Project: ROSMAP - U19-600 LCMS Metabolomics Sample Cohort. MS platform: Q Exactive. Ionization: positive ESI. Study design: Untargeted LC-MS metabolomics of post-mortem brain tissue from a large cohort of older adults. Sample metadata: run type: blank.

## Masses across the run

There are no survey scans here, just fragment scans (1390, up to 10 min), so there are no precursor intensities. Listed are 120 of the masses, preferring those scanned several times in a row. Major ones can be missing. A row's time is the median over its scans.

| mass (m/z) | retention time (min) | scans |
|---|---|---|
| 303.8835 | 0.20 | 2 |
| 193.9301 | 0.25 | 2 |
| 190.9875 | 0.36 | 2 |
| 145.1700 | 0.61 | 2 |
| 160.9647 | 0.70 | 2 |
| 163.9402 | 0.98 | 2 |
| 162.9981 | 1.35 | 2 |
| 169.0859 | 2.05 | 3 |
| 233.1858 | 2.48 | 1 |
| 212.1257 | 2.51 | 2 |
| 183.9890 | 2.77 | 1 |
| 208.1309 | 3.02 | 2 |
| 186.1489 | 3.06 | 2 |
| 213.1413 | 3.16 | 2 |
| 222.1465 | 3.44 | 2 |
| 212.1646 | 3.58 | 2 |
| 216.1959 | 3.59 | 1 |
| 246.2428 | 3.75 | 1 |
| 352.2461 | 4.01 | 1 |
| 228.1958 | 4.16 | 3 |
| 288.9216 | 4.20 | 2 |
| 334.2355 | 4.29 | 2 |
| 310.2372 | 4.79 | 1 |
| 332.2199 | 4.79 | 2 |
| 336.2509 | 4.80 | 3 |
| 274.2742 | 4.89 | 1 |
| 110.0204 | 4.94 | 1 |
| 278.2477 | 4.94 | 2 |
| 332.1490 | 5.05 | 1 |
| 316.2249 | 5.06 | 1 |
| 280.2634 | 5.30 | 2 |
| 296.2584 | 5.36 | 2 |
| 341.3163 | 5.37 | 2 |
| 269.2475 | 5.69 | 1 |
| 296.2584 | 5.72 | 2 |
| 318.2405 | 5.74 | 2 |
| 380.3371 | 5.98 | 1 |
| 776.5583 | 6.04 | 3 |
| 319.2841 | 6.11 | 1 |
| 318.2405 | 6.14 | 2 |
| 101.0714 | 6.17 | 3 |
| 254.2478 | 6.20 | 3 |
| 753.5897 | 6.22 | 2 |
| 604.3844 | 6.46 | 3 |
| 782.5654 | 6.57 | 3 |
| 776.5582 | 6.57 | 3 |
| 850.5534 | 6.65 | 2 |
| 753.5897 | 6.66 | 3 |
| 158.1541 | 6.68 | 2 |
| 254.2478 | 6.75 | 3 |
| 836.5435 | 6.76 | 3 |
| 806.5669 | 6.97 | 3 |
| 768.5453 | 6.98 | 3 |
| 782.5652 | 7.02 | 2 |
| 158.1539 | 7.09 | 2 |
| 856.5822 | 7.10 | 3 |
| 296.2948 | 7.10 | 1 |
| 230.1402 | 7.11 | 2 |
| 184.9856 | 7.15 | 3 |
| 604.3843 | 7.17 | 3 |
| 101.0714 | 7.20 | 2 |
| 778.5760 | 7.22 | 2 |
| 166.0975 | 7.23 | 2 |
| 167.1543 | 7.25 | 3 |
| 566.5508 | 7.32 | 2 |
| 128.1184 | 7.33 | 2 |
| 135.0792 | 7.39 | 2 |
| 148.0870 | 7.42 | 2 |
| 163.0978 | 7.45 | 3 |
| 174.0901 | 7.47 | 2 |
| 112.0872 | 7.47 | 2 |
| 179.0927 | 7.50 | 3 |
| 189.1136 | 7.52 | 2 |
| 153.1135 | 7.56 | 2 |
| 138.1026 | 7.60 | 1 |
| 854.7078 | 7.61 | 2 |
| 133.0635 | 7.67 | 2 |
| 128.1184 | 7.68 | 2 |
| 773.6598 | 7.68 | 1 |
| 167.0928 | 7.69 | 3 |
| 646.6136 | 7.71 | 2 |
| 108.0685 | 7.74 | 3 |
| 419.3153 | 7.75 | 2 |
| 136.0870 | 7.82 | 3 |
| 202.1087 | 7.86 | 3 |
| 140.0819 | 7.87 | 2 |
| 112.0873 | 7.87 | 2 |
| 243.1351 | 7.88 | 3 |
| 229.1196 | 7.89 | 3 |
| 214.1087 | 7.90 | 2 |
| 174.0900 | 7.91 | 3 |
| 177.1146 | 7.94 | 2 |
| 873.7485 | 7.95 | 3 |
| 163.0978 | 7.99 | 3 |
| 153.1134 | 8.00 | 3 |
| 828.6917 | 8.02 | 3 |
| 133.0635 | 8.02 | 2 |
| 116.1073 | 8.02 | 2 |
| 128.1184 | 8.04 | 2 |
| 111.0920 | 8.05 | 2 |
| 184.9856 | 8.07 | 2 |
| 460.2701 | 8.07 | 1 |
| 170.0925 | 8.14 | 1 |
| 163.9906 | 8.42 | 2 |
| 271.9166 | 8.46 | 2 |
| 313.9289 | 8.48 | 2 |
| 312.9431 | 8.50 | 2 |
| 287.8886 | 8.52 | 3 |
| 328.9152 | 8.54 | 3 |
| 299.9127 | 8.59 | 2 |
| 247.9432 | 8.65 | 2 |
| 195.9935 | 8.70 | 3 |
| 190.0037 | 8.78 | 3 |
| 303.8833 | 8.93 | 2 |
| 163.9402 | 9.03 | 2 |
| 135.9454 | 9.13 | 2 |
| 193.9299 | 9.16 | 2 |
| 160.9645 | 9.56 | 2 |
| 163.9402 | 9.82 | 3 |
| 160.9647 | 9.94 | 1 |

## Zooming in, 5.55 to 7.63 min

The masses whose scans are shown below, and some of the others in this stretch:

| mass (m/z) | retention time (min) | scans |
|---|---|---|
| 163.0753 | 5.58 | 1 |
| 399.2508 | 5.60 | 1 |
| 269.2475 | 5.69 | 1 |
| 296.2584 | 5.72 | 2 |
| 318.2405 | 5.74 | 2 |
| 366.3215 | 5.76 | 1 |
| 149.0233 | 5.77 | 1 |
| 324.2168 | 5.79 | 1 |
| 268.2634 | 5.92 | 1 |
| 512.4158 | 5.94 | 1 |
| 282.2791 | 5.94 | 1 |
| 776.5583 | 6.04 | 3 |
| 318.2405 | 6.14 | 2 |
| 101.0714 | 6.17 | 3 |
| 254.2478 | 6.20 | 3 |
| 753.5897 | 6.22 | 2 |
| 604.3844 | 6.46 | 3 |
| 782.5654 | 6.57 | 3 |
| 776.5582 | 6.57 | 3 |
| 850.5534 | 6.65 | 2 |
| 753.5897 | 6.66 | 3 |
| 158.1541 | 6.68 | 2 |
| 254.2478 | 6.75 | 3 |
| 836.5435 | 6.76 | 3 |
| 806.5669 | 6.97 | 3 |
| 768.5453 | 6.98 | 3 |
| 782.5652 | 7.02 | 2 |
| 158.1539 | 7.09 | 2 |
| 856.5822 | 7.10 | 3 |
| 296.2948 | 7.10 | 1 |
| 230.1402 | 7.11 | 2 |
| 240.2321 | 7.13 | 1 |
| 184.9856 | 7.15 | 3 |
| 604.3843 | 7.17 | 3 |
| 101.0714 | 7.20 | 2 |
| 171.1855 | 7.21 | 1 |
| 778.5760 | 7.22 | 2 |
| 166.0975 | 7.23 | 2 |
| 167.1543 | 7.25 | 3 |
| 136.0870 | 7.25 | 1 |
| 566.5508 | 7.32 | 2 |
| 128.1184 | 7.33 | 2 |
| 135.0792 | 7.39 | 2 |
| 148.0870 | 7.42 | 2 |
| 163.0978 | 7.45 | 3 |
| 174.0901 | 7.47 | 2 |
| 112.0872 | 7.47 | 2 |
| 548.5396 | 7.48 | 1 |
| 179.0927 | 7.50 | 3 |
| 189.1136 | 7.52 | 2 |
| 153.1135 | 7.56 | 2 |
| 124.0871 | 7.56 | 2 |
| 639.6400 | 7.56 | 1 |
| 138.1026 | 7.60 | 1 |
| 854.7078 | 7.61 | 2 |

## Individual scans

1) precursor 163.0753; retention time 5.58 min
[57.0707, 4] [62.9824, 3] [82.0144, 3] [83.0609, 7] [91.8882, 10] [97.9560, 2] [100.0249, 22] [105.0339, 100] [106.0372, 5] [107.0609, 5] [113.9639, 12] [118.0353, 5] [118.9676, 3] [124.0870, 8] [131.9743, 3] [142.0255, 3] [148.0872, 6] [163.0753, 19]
Ion formula C10H11O2+; adduct and structure open. Confidence 0.99.
Ranked candidates:
- 41% Benzoylacetone, CC(=O)CC(=O)c1ccccc1 as [M+H]+
- 6% Allyl benzoate, C=CCOC(=O)c1ccccc1 as [M+H]+
- 3% 3-hydroxypropyl benzoate, O=C(OCCCO)c1ccccc1 as [M+H-H2O]+
- 50% something else
Annotated peaks:
- m/z 105.0339 C7H5O+ loss of C3H6O
- m/z 163.0753 C10H11O2+ (precursor)

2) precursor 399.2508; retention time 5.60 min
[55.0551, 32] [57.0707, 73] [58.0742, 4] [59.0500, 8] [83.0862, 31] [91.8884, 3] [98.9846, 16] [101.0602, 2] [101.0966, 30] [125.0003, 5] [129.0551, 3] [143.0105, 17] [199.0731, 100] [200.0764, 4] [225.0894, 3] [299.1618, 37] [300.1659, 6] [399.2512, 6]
Best structure, with high confidence: Tri(butoxyethyl)phosphate, CCCCOCCOP(=O)(OCCOCCCC)OCCOCCCC (C18H39O7P, [M+H]+). Confidence 0.97. Likely class: Organic phosphoric acids and derivatives.
Ranked candidates for C18H39O7P [M+H]+:
- 97% Tri(butoxyethyl)phosphate, CCCCOCCOP(=O)(OCCOCCCC)OCCOCCCC
- 3% something else
Annotated peaks:
- m/z 55.0551 C4H7+
- m/z 57.0707 C4H9+ (piece *CCCC)
- m/z 59.0500 C3H7O+
- m/z 83.0862 C6H11+
- m/z 98.9846 H4O4P+
- m/z 101.0966 C6H13O+ (piece *CCOCCCC)
- m/z 125.0003 C2H6O4P+
- m/z 143.0105 C2H8O5P+
- m/z 199.0731 C6H16O5P+
- m/z 299.1618 C12H28O6P+ (piece *OP(=O)(OCCOCCCC)OCCOCCCC)
- m/z 399.2512 C18H40O7P+ (precursor)

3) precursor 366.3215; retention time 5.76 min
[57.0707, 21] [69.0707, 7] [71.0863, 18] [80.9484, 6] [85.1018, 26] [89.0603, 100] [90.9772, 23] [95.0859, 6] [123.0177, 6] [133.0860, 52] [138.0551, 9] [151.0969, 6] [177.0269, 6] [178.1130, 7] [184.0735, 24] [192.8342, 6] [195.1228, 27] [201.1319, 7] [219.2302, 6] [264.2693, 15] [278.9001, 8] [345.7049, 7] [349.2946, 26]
Ion C19H44NO5+, likely [M+NH4]+ of C19H40O5; structure open. Confidence 0.95.
Ranked candidates for C19H40O5 [M+NH4]+:
- 50% 2-[2-[2-(2-undecoxyethoxy)ethoxy]ethoxy]ethanol, CCCCCCCCCCCOCCOCCOCCOCCO
- 4% 2-[2-[2-[2-(8-methyldecoxy)ethoxy]ethoxy]ethoxy]ethanol, CCC(C)CCCCCCCOCCOCCOCCOCCO
- 4% 2-[2-[2-[2-(9-methyldecoxy)ethoxy]ethoxy]ethoxy]ethanol, CC(C)CCCCCCCCOCCOCCOCCOCCO
- 3% 2-[2-[2-[2-(4-methyldecoxy)ethoxy]ethoxy]ethoxy]ethanol, CCCCCCC(C)CCCOCCOCCOCCOCCO
- 39% something else
Annotated peaks:
- m/z 57.0707 C4H9+
- m/z 69.0707 C5H9+
- m/z 71.0863 C5H11+
- m/z 85.1018 C6H13+
- m/z 95.0859 C7H11+
- m/z 151.0969 C6H15O4+
- m/z 195.1228 C8H19O5+
- m/z 264.2693 C18H34N+

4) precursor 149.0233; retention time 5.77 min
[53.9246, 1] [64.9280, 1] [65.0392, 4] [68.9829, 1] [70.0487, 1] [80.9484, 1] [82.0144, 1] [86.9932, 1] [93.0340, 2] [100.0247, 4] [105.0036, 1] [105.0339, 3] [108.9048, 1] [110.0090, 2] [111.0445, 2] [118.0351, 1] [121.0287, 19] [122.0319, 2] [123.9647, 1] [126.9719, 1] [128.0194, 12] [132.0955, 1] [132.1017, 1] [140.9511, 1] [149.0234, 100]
Ion formula C8H5O3+; adduct and structure open. Possibly formed in the source. Confidence 1.00.
Annotated peaks:
- m/z 65.0392 C5H5+ loss of C3O3
- m/z 93.0340 C6H5O+ loss of C2O2
- m/z 105.0339 C7H5O+ loss of CO2
- m/z 121.0287 C7H5O2+ loss of CO
- m/z 149.0234 C8H5O3+ (precursor)

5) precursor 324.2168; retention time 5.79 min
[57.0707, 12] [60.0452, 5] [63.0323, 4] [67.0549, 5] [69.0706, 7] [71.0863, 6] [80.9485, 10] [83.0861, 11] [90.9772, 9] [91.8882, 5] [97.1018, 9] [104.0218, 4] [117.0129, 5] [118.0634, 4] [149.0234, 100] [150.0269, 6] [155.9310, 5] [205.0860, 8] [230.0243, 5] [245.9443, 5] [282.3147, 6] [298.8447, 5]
Ion C18H30NO4+, likely [M+NH4]+ of C18H26O4; structure open. Confidence 0.95. Likely class: Benzene and substituted derivatives.
Ranked candidates for C18H26O4 [M+NH4]+:
- 14% Dipentyl phthalate, CCCCCOC(=O)c1ccccc1C(=O)OCCCCC
- 3% Monoisodecyl phthalate, CC(C)CCCCCCCOC(=O)c1ccccc1C(=O)O
- 83% something else
Annotated peaks:
- m/z 57.0707 C4H9+
- m/z 67.0549 C5H7+
- m/z 69.0706 C5H9+
- m/z 71.0863 C5H11+
- m/z 83.0861 C6H11+
- m/z 97.1018 C7H13+
- m/z 149.0234 C8H5O3+

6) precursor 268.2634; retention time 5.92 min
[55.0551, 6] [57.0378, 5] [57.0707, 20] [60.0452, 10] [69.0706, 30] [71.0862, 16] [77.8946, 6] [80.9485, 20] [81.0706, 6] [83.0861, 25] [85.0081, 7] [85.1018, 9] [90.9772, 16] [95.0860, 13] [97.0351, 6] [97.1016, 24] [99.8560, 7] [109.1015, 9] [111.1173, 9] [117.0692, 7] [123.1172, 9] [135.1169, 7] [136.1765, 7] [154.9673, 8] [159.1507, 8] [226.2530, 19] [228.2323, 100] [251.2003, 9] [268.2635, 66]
Ion formula C17H34NO+; adduct and structure open. Confidence 0.99.
Annotated peaks:
- m/z 55.0551 C4H7+
- m/z 57.0707 C4H9+
- m/z 60.0452 C2H6NO+
- m/z 69.0706 C5H9+
- m/z 71.0862 C5H11+
- m/z 81.0706 C6H9+
- m/z 83.0861 C6H11+
- m/z 85.1018 C6H13+
- m/z 95.0860 C7H11+
- m/z 97.1016 C7H13+
- m/z 109.1015 C8H13+
- m/z 111.1173 C8H15+
- m/z 123.1172 C9H15+
- m/z 135.1169 C10H15+
- m/z 226.2530 C15H32N+ loss of C2H2O
- m/z 228.2323 C14H30NO+ loss of C3H4
- m/z 268.2635 C17H34NO+ (precursor)

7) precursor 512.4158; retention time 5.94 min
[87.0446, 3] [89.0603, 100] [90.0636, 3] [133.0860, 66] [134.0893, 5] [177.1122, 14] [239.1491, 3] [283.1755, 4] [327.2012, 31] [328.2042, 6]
Ion C26H58NO8+, likely [M+NH4]+ of C26H54O8; structure open. Confidence 0.96. Likely class: Organooxygen compounds.
Annotated peaks:
- m/z 89.0603 C4H9O2+
- m/z 133.0860 C6H13O3+
- m/z 177.1122 C8H17O4+

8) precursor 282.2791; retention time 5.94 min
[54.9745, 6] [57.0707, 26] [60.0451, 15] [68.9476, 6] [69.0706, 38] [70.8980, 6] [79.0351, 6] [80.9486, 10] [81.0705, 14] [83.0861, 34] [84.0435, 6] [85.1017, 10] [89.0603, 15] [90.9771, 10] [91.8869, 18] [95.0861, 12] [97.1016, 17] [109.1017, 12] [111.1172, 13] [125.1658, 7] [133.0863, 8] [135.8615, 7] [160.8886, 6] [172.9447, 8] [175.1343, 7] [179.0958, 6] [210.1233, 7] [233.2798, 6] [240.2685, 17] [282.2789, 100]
Ion formula C18H36NO+; adduct and structure open. Possibly formed in the source. Confidence 1.00.
Annotated peaks:
- m/z 57.0707 C4H9+
- m/z 60.0451 C2H6NO+
- m/z 69.0706 C5H9+
- m/z 81.0705 C6H9+
- m/z 83.0861 C6H11+
- m/z 85.1017 C6H13+
- m/z 95.0861 C7H11+
- m/z 97.1016 C7H13+
- m/z 109.1017 C8H13+
- m/z 111.1172 C8H15+
- m/z 240.2685 C16H34N+ loss of C2H2O
- m/z 282.2789 C18H36NO+ (precursor)

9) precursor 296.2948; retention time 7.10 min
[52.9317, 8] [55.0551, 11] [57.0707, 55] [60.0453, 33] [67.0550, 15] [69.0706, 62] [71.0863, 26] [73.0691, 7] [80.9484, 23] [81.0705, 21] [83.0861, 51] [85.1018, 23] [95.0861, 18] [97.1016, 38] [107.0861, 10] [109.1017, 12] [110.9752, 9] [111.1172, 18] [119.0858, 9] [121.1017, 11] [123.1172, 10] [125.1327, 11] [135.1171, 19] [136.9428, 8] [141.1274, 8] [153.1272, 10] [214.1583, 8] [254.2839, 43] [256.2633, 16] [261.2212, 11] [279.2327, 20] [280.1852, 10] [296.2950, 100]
Ion formula C19H38NO+; adduct and structure open. Confidence 0.99.
Annotated peaks:
- m/z 55.0551 C4H7+
- m/z 57.0707 C4H9+
- m/z 60.0453 C2H6NO+
- m/z 67.0550 C5H7+
- m/z 69.0706 C5H9+
- m/z 71.0863 C5H11+
- m/z 81.0705 C6H9+
- m/z 83.0861 C6H11+
- m/z 85.1018 C6H13+
- m/z 95.0861 C7H11+
- m/z 97.1016 C7H13+
- m/z 107.0861 C8H11+
- m/z 109.1017 C8H13+
- m/z 111.1172 C8H15+
- m/z 119.0858 C9H11+
- m/z 121.1017 C9H13+
- m/z 123.1172 C9H15+
- m/z 125.1327 C9H17+
- m/z 135.1171 C10H15+
- m/z 141.1274 C9H17O+
- m/z 153.1272 C10H17O+
- m/z 256.2633 C16H34NO+ loss of C3H4
- m/z 296.2950 C19H38NO+ (precursor)

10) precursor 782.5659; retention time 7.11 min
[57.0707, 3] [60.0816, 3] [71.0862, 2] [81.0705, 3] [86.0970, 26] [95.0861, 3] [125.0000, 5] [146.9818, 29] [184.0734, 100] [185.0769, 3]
Ion formula C42H82NNaO8P+; adduct and structure open. Confidence 0.95. Likely class: Glycerophospholipids.
Annotated peaks:
- m/z 86.0970 C5H12N+
- m/z 146.9818 C2H5NaO4P+

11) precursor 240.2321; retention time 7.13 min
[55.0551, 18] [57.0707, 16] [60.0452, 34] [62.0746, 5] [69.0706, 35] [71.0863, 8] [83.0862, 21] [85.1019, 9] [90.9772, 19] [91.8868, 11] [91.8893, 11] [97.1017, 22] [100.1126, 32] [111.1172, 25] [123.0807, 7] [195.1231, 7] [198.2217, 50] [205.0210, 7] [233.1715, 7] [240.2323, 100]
Ion formula C15H30NO+; adduct and structure open. Confidence 1.00.
Annotated peaks:
- m/z 55.0551 C4H7+
- m/z 57.0707 C4H9+
- m/z 60.0452 C2H6NO+
- m/z 69.0706 C5H9+
- m/z 71.0863 C5H11+
- m/z 83.0862 C6H11+
- m/z 85.1019 C6H13+
- m/z 97.1017 C7H13+
- m/z 100.1126 C6H14N+
- m/z 111.1172 C8H15+
- m/z 123.0807 C8H11O+
- m/z 198.2217 C13H28N+ loss of C2H2O
- m/z 240.2323 C15H30NO+ (precursor)

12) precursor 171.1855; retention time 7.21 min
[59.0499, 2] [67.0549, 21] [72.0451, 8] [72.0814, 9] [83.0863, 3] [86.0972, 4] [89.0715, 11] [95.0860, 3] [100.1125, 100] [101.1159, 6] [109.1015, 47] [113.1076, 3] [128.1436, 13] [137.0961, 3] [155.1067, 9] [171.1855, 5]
Ion C10H23N2+, likely [M+H]+ of C10H22N2; structure open. Confidence 0.90.
Annotated peaks:
- m/z 67.0549 C5H7+
- m/z 72.0814 C4H10N+ loss of C6H13N
- m/z 86.0972 C5H12N+ loss of C5H11N
- m/z 100.1125 C6H14N+ loss of C4H9N
- m/z 128.1436 C8H18N+ loss of C2H5N
- m/z 171.1855 C10H23N2+ (precursor)

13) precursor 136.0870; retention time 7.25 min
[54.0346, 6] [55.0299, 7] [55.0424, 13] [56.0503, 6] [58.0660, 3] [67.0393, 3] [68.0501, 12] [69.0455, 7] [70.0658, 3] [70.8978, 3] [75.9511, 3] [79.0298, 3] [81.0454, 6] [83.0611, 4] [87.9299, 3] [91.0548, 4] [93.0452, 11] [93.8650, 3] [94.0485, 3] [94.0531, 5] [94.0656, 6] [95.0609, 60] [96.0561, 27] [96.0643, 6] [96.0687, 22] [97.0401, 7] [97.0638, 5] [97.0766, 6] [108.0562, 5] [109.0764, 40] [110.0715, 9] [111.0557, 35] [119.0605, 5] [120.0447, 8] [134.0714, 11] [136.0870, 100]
Ion formula C7H10N3+; adduct and structure open. Confidence 0.94.
Annotated peaks:
- m/z 54.0346 C3H4N+ loss of C4H6N2
- m/z 55.0299 C2H3N2+ loss of C5H7N
- m/z 56.0503 C3H6N+ loss of C4H4N2
- m/z 58.0660 C3H8N+ loss of C4H2N2
- m/z 68.0501 C4H6N+ loss of C3H4N2
- m/z 69.0455 C3H5N2+ loss of C4H5N
- m/z 70.0658 C4H8N+ loss of C3H2N2
- m/z 79.0298 C4H3N2+ loss of C3H7N
- m/z 81.0454 C4H5N2+ loss of C3H5N
- m/z 83.0611 C4H7N2+ loss of C3H3N
- m/z 93.0452 C5H5N2+ loss of C2H5N
- m/z 94.0656 C6H8N+ loss of CH2N2
- m/z 95.0609 C5H7N2+ loss of C2H3N
- m/z 96.0561 C4H6N3+ loss of C3H4
- m/z 97.0766 C5H9N2+ loss of C2HN
- m/z 108.0562 C5H6N3+ loss of C2H4
- m/z 109.0764 C6H9N2+ loss of HCN
- m/z 110.0715 C5H8N3+ loss of C2H2
- m/z 119.0605 C7H7N2+ loss of NH3
- m/z 136.0870 C7H10N3+ (precursor)

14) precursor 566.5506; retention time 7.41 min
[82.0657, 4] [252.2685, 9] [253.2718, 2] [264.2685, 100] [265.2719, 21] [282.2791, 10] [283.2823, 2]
ceramide; Cer 18:1;O2/18:0; C36H71NO3; [M+H]+. Double-bond positions are not determined.
Annotated peaks:
- m/z 252.2685 C17H34N+
- m/z 264.2685 C18H34N+
- m/z 282.2791 C18H36NO+

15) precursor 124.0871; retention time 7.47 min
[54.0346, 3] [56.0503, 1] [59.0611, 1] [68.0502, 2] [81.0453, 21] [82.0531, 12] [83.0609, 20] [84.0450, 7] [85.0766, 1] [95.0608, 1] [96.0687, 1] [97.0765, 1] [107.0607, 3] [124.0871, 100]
Ion formula C6H10N3+; adduct and structure open. Confidence 1.00.
Annotated peaks:
- m/z 54.0346 C3H4N+ loss of C3H6N2
- m/z 56.0503 C3H6N+ loss of C3H4N2
- m/z 68.0502 C4H6N+ loss of C2H4N2
- m/z 81.0453 C4H5N2+ loss of C2H5N
- m/z 83.0609 C4H7N2+ loss of C2H3N
- m/z 95.0608 C5H7N2+ loss of CH3N
- m/z 97.0765 C5H9N2+ loss of HCN
- m/z 107.0607 C6H7N2+ loss of NH3
- m/z 124.0871 C6H10N3+ (precursor)

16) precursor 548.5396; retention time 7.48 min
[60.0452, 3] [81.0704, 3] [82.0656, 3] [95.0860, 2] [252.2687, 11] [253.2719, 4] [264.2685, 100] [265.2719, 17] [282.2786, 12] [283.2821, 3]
Lipid: Cer 18:1;O2/18:0 (C36H71NO3, [M+H-H2O]+).
Annotated peaks:
- m/z 252.2687 C17H34N+
- m/z 264.2685 C18H34N+

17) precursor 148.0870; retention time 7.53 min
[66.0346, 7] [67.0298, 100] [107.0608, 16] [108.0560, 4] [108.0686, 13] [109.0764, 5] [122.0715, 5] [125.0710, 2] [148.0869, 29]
Ion formula C8H10N3+; adduct and structure open. Confidence 1.00.
Ranked candidates for C8H9N3 [M+H]+:
- 19% 5,7-dimethylimidazo[1,2-a]pyrimidine, Cc1cc(C)n2ccnc2n1
- 81% something else
Annotated peaks:
- m/z 66.0346 C4H4N+ loss of C4H6N2
- m/z 67.0298 C3H3N2+ loss of C5H7N
- m/z 107.0608 C6H7N2+ loss of C2H3N
- m/z 108.0560 C5H6N3+ loss of C3H4
- m/z 108.0686 C6H8N2+•
- m/z 109.0764 C6H9N2+ loss of C2HN
- m/z 122.0715 C6H8N3+ loss of C2H2
- m/z 148.0869 C8H10N3+ (precursor)

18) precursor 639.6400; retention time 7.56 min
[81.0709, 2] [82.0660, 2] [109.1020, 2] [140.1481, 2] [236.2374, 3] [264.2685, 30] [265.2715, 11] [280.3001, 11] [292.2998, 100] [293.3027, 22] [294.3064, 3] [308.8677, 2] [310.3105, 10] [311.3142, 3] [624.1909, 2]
Ion C40H83N2O3+, likely [M+NH4]+ of C40H79NO3; structure open. Confidence 0.90. Likely class: Sphingolipids.
Annotated peaks:
- m/z 264.2685 C18H34N+
- m/z 280.3001 C19H38N+
- m/z 292.2998 C20H38N+
- m/z 310.3105 C20H40NO+

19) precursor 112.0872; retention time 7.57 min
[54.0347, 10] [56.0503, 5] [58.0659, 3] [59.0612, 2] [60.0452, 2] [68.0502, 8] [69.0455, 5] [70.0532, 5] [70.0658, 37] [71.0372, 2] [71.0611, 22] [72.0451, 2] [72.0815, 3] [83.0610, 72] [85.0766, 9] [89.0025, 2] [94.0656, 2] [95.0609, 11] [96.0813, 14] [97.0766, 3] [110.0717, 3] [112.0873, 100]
Ion formula C5H10N3+; adduct and structure open. Confidence 1.00.
Annotated peaks:
- m/z 54.0347 C3H4N+ loss of C2H6N2
- m/z 56.0503 C3H6N+ loss of C2H4N2
- m/z 58.0659 C3H8N+ loss of C2H2N2
- m/z 68.0502 C4H6N+ loss of CH4N2
- m/z 69.0455 C3H5N2+ loss of C2H5N
- m/z 70.0658 C4H8N+ loss of CH2N2
- m/z 71.0611 C3H7N2+ loss of C2H3N
- m/z 72.0815 C4H10N+ loss of CN2
- m/z 83.0610 C4H7N2+ loss of CH3N
- m/z 85.0766 C4H9N2+ loss of HCN
- m/z 95.0609 C5H7N2+ loss of NH3
- m/z 112.0873 C5H10N3+ (precursor)

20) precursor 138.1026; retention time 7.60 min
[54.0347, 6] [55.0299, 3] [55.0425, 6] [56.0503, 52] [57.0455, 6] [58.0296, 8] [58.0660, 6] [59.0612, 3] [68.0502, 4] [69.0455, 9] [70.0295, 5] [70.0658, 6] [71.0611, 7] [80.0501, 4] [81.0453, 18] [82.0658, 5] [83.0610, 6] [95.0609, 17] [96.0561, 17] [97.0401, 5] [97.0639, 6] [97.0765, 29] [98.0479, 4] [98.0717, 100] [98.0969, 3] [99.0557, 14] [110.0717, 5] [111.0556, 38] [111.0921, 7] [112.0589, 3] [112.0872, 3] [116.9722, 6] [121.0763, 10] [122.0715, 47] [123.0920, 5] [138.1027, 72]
Ion formula C7H12N3+; adduct and structure open. Confidence 0.96.
Annotated peaks:
- m/z 54.0347 C3H4N+ loss of C4H8N2
- m/z 56.0503 C3H6N+ loss of C4H6N2
- m/z 57.0455 C2H5N2+ loss of C5H7N
- m/z 58.0660 C3H8N+ loss of C4H4N2
- m/z 68.0502 C4H6N+ loss of C3H6N2
- m/z 69.0455 C3H5N2+ loss of C4H7N
- m/z 70.0658 C4H8N+ loss of C3H4N2
- m/z 71.0611 C3H7N2+ loss of C4H5N
- m/z 81.0453 C4H5N2+ loss of C3H7N
- m/z 82.0658 C5H8N+ loss of C2H4N2
- m/z 83.0610 C4H7N2+ loss of C3H5N
- m/z 95.0609 C5H7N2+ loss of C2H5N
- m/z 96.0561 C4H6N3+ loss of C3H6
- m/z 97.0765 C5H9N2+ loss of C2H3N
- m/z 98.0717 C4H8N3+ loss of C3H4
- m/z 110.0717 C5H8N3+ loss of C2H4
- m/z 111.0921 C6H11N2+ loss of HCN
- m/z 121.0763 C7H9N2+ loss of NH3
- m/z 122.0715 C6H8N3+ loss of CH4
- m/z 138.1027 C7H12N3+ (precursor)

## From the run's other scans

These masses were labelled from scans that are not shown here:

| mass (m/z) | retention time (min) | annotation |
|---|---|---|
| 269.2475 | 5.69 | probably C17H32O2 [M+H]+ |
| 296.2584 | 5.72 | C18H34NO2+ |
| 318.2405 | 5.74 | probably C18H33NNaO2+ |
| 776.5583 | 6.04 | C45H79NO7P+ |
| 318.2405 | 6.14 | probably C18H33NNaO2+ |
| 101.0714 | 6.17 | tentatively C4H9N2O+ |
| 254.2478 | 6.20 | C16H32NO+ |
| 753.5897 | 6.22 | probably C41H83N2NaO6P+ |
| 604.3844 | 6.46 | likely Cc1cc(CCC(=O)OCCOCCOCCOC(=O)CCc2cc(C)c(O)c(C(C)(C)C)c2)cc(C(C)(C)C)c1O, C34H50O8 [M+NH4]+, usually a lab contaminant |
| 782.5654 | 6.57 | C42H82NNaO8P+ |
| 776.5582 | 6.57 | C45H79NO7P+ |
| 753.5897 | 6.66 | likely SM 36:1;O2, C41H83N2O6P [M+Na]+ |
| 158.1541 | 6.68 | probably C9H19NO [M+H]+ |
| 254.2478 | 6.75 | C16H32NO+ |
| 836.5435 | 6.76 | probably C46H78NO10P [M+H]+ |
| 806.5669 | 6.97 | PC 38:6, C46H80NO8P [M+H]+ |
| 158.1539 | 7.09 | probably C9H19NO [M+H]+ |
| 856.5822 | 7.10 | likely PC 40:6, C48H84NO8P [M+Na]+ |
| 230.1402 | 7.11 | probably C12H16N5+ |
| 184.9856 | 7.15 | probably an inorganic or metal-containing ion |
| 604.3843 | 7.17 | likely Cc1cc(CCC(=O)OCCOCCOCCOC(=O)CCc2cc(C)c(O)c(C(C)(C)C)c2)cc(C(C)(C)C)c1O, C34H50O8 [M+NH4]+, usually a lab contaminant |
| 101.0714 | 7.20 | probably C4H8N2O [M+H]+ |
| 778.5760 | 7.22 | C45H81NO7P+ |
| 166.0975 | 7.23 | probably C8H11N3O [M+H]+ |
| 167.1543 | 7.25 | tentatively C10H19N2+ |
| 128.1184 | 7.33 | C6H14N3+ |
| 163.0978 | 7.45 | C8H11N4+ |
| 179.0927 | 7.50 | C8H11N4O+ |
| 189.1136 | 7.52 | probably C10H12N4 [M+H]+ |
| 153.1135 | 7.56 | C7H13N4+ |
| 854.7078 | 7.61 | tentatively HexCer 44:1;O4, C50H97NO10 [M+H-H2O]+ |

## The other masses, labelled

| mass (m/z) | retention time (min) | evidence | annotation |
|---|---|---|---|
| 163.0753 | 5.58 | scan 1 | C10H11O2+ |
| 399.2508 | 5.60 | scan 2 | Tri(butoxyethyl)phosphate, C18H39O7P [M+H]+, usually a lab contaminant |
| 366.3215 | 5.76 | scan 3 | probably C19H40O5 [M+NH4]+ |
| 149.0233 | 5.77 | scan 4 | C8H5O3+ |
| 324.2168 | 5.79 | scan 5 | probably C18H26O4 [M+NH4]+ |
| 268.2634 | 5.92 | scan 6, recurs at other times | C17H34NO+ (perhaps background, or a peak's tail) |
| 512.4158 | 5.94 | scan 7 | probably C26H54O8 [M+NH4]+, in a PEG-type series, so probably a contaminant |
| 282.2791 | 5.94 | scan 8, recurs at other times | C18H36NO+ (perhaps background, or a peak's tail) |
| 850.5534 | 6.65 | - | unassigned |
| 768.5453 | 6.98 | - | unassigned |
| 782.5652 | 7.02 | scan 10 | C42H82NNaO8P+ |
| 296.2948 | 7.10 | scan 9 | C19H38NO+ |
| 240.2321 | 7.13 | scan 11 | C15H30NO+ |
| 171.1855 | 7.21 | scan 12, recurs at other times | probably C10H22N2 [M+H]+ (perhaps background, or a peak's tail) |
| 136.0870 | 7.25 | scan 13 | C7H10N3+ |
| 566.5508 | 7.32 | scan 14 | Cer 18:1;O2/18:0, C36H71NO3 [M+H]+ |
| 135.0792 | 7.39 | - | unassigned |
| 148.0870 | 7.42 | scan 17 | C8H10N3+ |
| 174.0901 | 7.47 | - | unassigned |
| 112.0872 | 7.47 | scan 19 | C5H10N3+ |
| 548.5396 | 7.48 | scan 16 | Cer 18:1;O2/18:0, C36H71NO3 [M+H-H2O]+ |
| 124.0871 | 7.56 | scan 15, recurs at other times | C6H10N3+ (perhaps background, or a peak's tail) |
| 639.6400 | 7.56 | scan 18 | probably C40H79NO3 [M+NH4]+ |
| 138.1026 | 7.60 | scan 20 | C7H12N3+ |